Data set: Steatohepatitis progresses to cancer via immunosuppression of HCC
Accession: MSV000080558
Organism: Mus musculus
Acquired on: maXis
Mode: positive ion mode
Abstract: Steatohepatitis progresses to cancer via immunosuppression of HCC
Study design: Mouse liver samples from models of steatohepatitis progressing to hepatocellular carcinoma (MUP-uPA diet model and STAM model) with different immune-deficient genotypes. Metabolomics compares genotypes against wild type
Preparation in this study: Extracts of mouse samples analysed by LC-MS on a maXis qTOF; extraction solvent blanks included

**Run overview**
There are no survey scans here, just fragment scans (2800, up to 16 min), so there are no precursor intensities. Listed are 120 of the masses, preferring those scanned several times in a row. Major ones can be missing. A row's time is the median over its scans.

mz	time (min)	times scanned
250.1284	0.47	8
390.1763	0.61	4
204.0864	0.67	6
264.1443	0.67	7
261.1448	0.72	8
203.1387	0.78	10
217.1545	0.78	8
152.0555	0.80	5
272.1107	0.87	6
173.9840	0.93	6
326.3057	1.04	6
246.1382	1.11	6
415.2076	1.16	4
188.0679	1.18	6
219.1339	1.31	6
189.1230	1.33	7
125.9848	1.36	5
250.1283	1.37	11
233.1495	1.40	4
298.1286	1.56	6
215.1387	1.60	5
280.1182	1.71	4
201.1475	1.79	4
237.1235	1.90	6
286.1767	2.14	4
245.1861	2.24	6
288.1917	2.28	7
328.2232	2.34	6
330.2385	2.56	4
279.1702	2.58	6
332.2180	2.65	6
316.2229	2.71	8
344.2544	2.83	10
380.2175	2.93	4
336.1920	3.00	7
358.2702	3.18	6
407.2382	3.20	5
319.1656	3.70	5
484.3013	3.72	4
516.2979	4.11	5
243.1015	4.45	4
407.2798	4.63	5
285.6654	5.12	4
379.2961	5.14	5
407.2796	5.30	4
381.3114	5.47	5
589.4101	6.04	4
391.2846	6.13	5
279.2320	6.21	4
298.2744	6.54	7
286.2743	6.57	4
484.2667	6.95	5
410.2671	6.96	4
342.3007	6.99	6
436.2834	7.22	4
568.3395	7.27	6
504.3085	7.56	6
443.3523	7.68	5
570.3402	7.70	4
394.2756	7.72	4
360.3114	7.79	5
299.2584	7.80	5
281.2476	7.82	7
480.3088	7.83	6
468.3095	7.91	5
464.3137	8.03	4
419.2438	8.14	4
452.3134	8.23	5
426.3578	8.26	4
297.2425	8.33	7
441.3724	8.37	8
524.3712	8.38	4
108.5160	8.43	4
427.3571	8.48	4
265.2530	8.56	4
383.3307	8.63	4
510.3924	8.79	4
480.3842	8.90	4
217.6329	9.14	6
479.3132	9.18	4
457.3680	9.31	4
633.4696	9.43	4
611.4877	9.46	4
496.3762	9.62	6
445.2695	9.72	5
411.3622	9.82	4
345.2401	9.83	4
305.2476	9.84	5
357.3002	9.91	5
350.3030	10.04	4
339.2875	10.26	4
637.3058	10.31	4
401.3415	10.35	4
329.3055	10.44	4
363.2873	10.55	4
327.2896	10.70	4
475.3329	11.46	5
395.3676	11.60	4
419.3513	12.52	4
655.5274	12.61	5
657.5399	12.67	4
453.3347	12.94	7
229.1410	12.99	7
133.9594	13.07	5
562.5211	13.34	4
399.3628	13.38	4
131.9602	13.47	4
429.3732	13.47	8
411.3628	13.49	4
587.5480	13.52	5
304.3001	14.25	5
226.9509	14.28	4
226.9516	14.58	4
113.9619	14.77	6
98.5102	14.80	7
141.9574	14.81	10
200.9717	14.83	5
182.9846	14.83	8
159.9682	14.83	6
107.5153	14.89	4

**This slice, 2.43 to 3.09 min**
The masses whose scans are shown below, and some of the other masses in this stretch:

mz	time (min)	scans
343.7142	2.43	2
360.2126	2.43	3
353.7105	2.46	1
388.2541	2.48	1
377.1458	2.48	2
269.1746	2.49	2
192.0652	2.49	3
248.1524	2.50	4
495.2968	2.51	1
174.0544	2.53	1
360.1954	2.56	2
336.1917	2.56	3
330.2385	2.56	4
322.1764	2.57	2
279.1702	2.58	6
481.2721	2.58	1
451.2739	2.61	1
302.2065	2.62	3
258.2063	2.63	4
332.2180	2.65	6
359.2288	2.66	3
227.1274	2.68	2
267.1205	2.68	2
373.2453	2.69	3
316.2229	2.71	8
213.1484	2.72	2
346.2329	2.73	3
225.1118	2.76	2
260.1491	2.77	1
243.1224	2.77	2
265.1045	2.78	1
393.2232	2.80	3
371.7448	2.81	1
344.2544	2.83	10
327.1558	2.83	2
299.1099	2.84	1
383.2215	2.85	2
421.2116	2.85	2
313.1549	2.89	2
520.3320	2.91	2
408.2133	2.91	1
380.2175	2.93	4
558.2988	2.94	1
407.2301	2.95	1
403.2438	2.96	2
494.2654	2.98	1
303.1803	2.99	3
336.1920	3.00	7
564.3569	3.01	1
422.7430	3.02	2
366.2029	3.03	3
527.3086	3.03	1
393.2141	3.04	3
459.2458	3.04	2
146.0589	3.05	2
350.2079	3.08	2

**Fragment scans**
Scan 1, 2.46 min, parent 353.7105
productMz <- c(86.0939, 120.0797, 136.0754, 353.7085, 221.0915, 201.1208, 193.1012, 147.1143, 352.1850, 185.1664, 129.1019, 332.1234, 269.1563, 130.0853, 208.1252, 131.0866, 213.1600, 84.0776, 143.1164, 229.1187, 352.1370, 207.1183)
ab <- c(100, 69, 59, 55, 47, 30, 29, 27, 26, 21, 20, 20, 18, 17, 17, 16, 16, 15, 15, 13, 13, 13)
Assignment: Small ions: 136.0754 C8H10NO+, 130.0853 C6H12NO2+, 129.1019 C6H13N2O+, 120.0797 C8H10N+.

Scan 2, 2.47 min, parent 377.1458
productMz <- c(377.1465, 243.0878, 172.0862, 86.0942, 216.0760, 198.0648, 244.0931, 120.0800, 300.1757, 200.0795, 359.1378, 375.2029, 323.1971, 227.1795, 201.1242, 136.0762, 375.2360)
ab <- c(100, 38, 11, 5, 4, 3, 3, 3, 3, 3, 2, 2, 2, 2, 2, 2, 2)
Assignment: Small ions: 120.0800 C8H10N+. Candidate ion formulas, none certain: C17H21N4O6+ 0.44. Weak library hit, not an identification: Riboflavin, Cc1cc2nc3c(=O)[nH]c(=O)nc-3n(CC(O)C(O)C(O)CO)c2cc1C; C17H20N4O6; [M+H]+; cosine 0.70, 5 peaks.

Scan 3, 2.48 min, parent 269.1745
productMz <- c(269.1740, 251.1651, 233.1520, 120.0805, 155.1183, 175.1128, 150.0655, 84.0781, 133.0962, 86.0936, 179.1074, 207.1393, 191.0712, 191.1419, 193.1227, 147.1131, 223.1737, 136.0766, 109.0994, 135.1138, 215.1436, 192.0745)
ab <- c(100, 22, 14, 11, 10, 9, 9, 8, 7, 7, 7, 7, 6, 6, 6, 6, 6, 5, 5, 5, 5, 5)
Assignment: Mass differences fit 2 H2O to 233.1520. Small ions: 133.0962 C5H13N2O2+, 120.0805 C8H10N+.

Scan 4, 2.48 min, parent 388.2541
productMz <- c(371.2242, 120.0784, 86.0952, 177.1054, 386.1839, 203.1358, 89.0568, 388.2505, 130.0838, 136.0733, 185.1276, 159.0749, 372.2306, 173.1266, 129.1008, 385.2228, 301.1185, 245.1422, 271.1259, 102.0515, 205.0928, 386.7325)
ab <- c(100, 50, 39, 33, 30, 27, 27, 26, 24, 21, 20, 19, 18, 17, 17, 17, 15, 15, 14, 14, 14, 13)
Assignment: The ion is C16H38NO9+. This scan alone may not settle the call.

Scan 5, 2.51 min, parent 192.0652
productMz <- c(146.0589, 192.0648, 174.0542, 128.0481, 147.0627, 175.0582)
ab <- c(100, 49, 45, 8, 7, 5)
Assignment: Likely (2-oxo-2,3-dihydro-1H-indol-3-yl)acetic acid, O=C(O)CC1C(O)=Nc2ccccc21 (C10H9NO3, [M+H]+). Confidence 0.78.
Structure candidates for C10H9NO3 [M+H]+, most likely first: (2-oxo-2,3-dihydro-1H-indol-3-yl)acetic acid, O=C(O)CC1C(O)=Nc2ccccc21 0.78; 4-hydroxy-1,2-dihydroquinoline-2-carboxylic acid, O=C(O)C1C=C(O)c2ccccc2N1 0.03; none of these 0.19
Fragment ions: m/z 128.0481 C9H6N+; m/z 146.0589 C9H8NO+; m/z 174.0542 C10H8NO2+; m/z 192.0648 C10H10NO3+ precursor

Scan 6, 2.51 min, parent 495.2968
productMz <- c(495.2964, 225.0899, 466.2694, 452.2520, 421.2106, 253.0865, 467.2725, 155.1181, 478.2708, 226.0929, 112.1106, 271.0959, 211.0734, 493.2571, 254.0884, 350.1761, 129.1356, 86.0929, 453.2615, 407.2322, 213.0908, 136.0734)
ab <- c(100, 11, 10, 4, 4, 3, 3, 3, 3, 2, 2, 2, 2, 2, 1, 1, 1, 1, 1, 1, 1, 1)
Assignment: C28H39N4O4+; most likely C28H38N4O4 as [M+H]+. No structure assigned. Confidence 0.96.
Structure candidates for C28H38N4O4 [M+H]+, most likely first: O=C1CC2NCCCNCCCCN(CCCN1)C(=O)CCc1ccc(O)c(c1)Oc1ccc2cc1 (in silico) 0.08; O=C1CC2NCCCNCCCCN(CCCN1)C(=O)C(Cc1ccc(O)cc1)c1cc2ccc1O (in silico) 0.03; none of these 0.89
Fragment ions: m/z 112.1106 C7H14N+; m/z 211.0734 C14H11O2+; m/z 213.0908 C14H13O2+; m/z 225.0899 C15H13O2+; m/z 253.0865 C19H11N+•; m/z 350.1761 C25H22N2+•; m/z 407.2322 C25H31N2O3+; m/z 421.2106 C25H29N2O4+; m/z 452.2520 C26H34N3O4+; m/z 466.2694 C27H36N3O4+; m/z 495.2964 C28H39N4O4+ precursor

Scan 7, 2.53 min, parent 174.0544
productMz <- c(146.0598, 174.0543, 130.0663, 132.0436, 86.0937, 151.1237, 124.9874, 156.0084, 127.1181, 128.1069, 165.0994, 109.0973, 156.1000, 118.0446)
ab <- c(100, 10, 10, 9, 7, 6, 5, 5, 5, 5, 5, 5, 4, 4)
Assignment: Elutes with scan 5, and the two masses fit one molecule, C10H9NO3, as [M+H]+ there and [M+H-H2O]+ here. That would make the ion C10H8NO2+.
Structure candidates, most likely first: (2-oxo-2,3-dihydro-1H-indol-3-yl)acetic acid, O=C(O)CC1C(O)=Nc2ccccc21 as [M+H-H2O]+ 0.21; N-Phenylmaleimide, O=C1C=CC(=O)N1c1ccccc1 as [M+H]+ 0.03; none of these 0.76
Fragment ions: m/z 132.0436 C8H6NO+; m/z 146.0598 C9H8NO+; m/z 174.0543 C10H8NO2+ precursor

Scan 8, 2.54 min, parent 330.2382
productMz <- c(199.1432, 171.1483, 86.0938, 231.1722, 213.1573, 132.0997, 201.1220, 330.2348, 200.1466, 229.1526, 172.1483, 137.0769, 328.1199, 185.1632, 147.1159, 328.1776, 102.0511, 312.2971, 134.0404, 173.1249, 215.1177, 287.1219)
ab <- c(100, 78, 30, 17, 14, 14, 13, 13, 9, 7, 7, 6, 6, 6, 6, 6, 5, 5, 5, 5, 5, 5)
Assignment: C16H32N3O4+; most likely C16H31N3O4 as [M+H]+. No structure assigned. This scan alone may not settle the call. Confidence 0.91.
Structure candidates for C16H31N3O4 [M+H]+, most likely first: Ile-Val-Val, CCC(C)C(N)C(=O)NC(C(=O)NC(C(=O)O)C(C)C)C(C)C 0.07; Leu-Val-Val, CC(C)CC(N)C(=O)NC(C(=O)NC(C(=O)O)C(C)C)C(C)C 0.05; none of these 0.88
Fragment ions: m/z 147.1159 C11H15+; m/z 171.1483 C9H19N2O+; m/z 185.1632 C10H21N2O+; m/z 199.1432 C10H19N2O2+; m/z 201.1220 C9H17N2O3+; m/z 229.1526 C11H21N2O3+; m/z 231.1722 C14H21N3+•; m/z 330.2348 C16H32N3O4+ precursor

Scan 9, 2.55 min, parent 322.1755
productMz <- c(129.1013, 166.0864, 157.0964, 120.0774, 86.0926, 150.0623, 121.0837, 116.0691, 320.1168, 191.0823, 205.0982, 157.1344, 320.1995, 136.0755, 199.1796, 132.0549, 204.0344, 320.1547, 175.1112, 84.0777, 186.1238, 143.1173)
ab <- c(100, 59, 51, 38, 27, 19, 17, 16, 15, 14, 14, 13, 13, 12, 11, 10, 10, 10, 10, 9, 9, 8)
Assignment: Best ion formula, uncertain: C16H24N3O4+. Confidence 0.59.
Fragment ions: m/z 116.0691 C5H10NO2+; m/z 129.1013 C6H13N2O+; m/z 132.0549 C7H6N3+; m/z 136.0755 C8H10NO+; m/z 143.1173 C7H15N2O+; m/z 157.0964 C7H13N2O2+; m/z 175.1112 C12H15O+

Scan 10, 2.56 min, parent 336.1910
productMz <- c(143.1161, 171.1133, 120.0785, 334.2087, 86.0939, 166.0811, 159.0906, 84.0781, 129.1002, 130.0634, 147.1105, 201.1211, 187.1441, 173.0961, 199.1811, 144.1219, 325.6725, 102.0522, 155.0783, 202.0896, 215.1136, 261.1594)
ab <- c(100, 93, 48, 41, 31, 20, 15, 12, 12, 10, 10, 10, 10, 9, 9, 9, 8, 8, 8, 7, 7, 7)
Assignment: Best ion formula, uncertain: C17H26N3O4+.

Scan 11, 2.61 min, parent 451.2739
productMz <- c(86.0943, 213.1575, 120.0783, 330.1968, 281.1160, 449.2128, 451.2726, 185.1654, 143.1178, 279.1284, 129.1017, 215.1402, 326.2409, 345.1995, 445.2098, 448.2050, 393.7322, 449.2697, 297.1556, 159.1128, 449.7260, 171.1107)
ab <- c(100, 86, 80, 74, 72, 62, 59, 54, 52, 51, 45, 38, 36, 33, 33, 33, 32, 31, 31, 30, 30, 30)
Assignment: Small ions: 143.1178 C7H15N2O+, 129.1017 C6H13N2O+.

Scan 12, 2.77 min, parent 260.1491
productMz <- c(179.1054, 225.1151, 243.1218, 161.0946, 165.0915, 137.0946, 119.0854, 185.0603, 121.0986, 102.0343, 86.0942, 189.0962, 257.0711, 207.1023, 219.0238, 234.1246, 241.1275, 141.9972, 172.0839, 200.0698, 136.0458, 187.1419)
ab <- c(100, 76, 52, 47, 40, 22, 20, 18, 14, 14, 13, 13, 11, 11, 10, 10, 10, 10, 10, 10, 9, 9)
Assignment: The ion is C12H22NO5+. Confidence 0.98.
Fragment ions: m/z 119.0854 C9H11+; m/z 137.0946 C9H13O+; m/z 161.0946 C11H13O+; m/z 179.1054 C11H15O2+; m/z 243.1218 C12H19O5+

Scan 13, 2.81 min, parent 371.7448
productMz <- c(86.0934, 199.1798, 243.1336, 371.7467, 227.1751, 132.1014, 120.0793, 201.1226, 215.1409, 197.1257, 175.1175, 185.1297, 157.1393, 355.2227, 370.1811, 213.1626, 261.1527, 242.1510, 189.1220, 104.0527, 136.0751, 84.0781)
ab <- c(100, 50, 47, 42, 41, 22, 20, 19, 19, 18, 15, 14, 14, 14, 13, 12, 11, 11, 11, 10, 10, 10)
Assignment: Small ions: 136.0751 C8H10NO+, 132.1014 C6H14NO2+.

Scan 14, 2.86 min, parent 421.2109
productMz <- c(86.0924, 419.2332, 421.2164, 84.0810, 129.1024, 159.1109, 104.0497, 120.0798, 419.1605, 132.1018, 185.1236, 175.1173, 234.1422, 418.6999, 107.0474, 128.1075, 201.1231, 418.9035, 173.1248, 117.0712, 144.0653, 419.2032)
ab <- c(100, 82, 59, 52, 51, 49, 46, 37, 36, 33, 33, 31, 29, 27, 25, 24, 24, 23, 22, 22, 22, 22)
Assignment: Small ions: 144.0653 C6H10NO3+, 132.1018 C6H14NO2+, 120.0798 C8H10N+, 84.0810 C5H10N+.

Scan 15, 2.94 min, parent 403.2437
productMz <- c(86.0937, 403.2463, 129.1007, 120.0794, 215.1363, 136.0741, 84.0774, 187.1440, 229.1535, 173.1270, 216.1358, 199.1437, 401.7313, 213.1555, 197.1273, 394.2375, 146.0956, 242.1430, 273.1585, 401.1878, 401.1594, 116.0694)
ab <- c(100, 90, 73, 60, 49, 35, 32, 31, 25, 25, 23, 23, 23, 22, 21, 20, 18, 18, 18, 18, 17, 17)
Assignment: Small ions: 146.0956 C10H12N+, 116.0694 C5H10NO2+.

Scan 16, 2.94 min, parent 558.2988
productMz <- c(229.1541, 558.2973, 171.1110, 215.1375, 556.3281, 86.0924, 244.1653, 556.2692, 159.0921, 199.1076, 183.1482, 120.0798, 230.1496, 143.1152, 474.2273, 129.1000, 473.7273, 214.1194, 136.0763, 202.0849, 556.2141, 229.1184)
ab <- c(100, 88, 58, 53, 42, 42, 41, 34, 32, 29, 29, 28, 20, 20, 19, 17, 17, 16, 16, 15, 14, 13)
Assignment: Small ions: 120.0798 C8H10N+.

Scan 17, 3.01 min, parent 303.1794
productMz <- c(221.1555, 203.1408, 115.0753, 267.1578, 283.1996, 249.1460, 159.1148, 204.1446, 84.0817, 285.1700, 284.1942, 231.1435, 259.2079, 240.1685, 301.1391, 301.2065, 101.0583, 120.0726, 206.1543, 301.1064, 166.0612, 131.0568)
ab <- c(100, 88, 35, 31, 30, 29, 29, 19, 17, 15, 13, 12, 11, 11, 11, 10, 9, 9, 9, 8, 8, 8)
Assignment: Mass differences fit 2 H2O to 267.1578, 3 H2O to 249.1460. Small ions: 115.0753 C6H11O2+.

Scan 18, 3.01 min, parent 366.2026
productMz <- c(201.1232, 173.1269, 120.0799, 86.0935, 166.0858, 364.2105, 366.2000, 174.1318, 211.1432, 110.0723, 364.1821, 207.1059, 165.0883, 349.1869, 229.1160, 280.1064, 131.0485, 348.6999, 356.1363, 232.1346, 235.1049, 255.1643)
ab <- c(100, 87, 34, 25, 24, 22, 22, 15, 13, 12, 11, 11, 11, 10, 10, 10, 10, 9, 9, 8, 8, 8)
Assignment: C18H28N3O5+; most likely C18H27N3O5 as [M+H]+. No structure assigned. Confidence 0.81.
Structure candidates for C18H27N3O5 [M+H]+, most likely first: Leu-Ser-Phe, CC(C)CC(N)C(=O)NC(CO)C(=O)NC(Cc1ccccc1)C(=O)O 0.14; Ser-Leu-Phe, CC(C)CC(NC(=O)C(N)CO)C(=O)NC(Cc1ccccc1)C(=O)O 0.13; Ser-Ile-Phe, CCC(C)C(NC(=O)C(N)CO)C(=O)NC(Cc1ccccc1)C(=O)O 0.11; Thr-Val-Phe, CC(C)C(NC(=O)C(N)C(C)O)C(=O)NC(Cc1ccccc1)C(=O)O 0.08; CC(C)CC(NC(=O)C(O)CN)C(=O)NC(Cc1ccccc1)C(=O)O 0.04; none of these 0.50
Fragment ions: m/z 120.0799 C8H10N+; m/z 131.0485 C9H7O+; m/z 165.0883 C8H11N3O+•; m/z 166.0858 C9H12NO2+; m/z 173.1269 C8H17N2O2+; m/z 201.1232 C9H17N2O3+; m/z 211.1432 C11H19N2O2+; m/z 366.2000 C18H28N3O5+ precursor

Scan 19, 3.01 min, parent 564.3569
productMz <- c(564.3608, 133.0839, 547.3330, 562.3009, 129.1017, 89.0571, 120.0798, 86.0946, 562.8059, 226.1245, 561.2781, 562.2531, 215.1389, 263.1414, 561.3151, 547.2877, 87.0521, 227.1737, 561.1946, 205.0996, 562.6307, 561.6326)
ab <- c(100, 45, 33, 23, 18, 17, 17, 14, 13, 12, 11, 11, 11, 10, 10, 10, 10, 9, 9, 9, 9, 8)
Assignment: Small ions: 129.1017 C6H13N2O+, 120.0798 C8H10N+.

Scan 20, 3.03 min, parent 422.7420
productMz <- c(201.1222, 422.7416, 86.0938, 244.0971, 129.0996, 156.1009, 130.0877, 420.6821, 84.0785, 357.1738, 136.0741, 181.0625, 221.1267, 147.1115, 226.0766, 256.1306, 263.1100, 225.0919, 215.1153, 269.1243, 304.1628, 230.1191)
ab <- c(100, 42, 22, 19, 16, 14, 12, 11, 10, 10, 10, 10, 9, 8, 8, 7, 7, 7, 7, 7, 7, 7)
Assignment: Small ions: 156.1009 C8H14NO2+, 147.1115 C6H15N2O2+.

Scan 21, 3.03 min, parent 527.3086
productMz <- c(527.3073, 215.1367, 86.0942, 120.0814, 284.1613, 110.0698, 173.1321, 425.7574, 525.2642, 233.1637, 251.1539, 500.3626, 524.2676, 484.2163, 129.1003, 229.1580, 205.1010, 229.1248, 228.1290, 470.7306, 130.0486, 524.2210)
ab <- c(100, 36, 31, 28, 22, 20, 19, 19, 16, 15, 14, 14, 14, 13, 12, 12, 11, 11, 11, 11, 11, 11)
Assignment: Small ions: 173.1321 C13H17+, 130.0486 C5H8NO3+.

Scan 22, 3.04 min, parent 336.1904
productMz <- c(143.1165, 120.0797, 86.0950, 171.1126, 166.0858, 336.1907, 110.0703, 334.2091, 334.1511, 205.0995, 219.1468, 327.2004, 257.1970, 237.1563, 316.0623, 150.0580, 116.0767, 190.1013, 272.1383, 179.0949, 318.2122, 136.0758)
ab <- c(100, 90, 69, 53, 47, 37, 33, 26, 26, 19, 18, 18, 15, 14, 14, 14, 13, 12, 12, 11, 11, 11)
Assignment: C17H26N3O4+; most likely C17H25N3O4 as [M+H]+. No structure assigned. This scan alone may not settle the call. Confidence 0.74.
Structure candidates for C17H25N3O4 [M+H]+, most likely first: Gly-Leu-Phe, CC(C)CC(NC(=O)CN)C(=O)NC(Cc1ccccc1)C(=O)O 0.18; Leu-Gly-Phe, CC(C)CC(N)C(=O)NCC(=O)NC(Cc1ccccc1)C(=O)O 0.11; Ile-Gly-Phe, CCC(C)C(N)C(=O)NCC(=O)NC(Cc1ccccc1)C(=O)O 0.03; Gly-Ile-Phe, CCC(C)C(NC(=O)CN)C(=O)NC(Cc1ccccc1)C(=O)O 0.03; none of these 0.65
Fragment ions: m/z 86.0950 C5H12N+; m/z 110.0703 C5H8N3+; m/z 120.0797 C8H10N+; m/z 136.0758 C8H10NO+; m/z 143.1165 C7H15N2O+; m/z 166.0858 C9H12NO2+; m/z 171.1126 C8H15N2O2+; m/z 205.0995 C16H13+; m/z 272.1383 C15H18N3O2+; m/z 336.1907 C17H26N3O4+ precursor

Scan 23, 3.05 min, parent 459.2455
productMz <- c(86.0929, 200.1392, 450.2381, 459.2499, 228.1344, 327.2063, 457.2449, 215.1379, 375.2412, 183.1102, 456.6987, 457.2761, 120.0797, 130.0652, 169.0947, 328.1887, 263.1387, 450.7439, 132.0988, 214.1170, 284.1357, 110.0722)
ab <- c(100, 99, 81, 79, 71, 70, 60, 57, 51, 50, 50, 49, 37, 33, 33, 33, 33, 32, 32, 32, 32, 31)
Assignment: Small ions: 130.0652 C9H8N+, 120.0797 C8H10N+.

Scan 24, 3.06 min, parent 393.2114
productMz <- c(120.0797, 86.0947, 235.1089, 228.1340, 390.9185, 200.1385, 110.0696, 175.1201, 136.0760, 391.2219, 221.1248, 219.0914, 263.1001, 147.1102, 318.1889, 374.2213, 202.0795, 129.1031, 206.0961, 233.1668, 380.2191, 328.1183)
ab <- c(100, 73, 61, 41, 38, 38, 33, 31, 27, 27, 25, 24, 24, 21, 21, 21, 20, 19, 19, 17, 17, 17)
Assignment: Best ion formula, uncertain: C19H29N4O5+. This scan alone may not settle the call.

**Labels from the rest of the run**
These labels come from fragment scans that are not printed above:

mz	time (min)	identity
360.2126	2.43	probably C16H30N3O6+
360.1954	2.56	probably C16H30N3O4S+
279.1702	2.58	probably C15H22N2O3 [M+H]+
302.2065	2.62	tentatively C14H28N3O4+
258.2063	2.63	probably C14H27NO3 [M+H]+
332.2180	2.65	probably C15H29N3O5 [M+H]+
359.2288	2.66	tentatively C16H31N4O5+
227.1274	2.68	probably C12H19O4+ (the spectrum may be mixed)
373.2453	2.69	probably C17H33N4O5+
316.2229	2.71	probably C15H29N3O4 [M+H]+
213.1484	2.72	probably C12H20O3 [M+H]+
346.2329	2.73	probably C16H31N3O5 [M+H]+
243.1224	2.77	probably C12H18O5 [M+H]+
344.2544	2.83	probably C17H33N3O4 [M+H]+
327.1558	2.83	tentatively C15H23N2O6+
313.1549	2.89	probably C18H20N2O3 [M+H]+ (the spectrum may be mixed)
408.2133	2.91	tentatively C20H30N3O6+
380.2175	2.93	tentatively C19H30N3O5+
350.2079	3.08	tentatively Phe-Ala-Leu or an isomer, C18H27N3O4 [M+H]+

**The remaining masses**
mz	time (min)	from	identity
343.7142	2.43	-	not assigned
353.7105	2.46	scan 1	not assigned
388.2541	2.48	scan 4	probably C16H38NO9+
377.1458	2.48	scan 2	not assigned
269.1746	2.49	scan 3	not assigned
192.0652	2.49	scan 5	likely (2-oxo-2,3-dihydro-1H-indol-3-yl)acetic acid, C10H9NO3 [M+H]+
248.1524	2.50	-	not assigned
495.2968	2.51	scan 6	probably C28H38N4O4 [M+H]+
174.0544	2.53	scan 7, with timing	probably [M+H-H2O]+ of the molecule that gives 192.0652 (likely (2-oxo-2,3-dihydro-1H-indol-3-yl)acetic acid)
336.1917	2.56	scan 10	tentatively C17H26N3O4+
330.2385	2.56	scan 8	probably C16H31N3O4 [M+H]+
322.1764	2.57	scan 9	tentatively C16H24N3O4+
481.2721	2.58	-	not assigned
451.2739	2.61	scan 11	not assigned
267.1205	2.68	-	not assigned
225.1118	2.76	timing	probably [M+H-H2O]+ of the molecule that gives 243.1224 (C12H18O5)
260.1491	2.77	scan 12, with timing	probably [M+NH4]+ of the molecule that gives 243.1224 (C12H18O5)
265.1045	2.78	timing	probably [M+Na]+ of the molecule that gives 243.1224 (C12H18O5)
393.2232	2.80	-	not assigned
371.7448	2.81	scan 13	not assigned
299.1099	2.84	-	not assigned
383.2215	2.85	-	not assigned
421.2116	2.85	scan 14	not assigned
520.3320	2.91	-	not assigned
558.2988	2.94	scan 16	not assigned
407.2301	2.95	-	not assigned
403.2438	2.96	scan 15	not assigned
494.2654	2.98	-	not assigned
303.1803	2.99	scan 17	not assigned
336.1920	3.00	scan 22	probably C17H25N3O4 [M+H]+
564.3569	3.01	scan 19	not assigned
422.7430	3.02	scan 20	not assigned
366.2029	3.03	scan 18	probably C18H27N3O5 [M+H]+
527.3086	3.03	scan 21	not assigned
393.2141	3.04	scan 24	tentatively C19H29N4O5+
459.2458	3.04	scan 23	not assigned
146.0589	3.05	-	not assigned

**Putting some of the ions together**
- At 2.49 min, 2 masses probably come from one molecule, likely (2-oxo-2,3-dihydro-1H-indol-3-yl)acetic acid (C10H9NO3): 192.0652 [M+H]+ and 174.0544 [M+H-H2O]+.
- At 2.77 min, 4 masses probably come from one molecule, C12H18O5: 243.1224 [M+H]+, 265.1045 [M+Na]+, 260.1491 [M+NH4]+ and 225.1118 [M+H-H2O]+.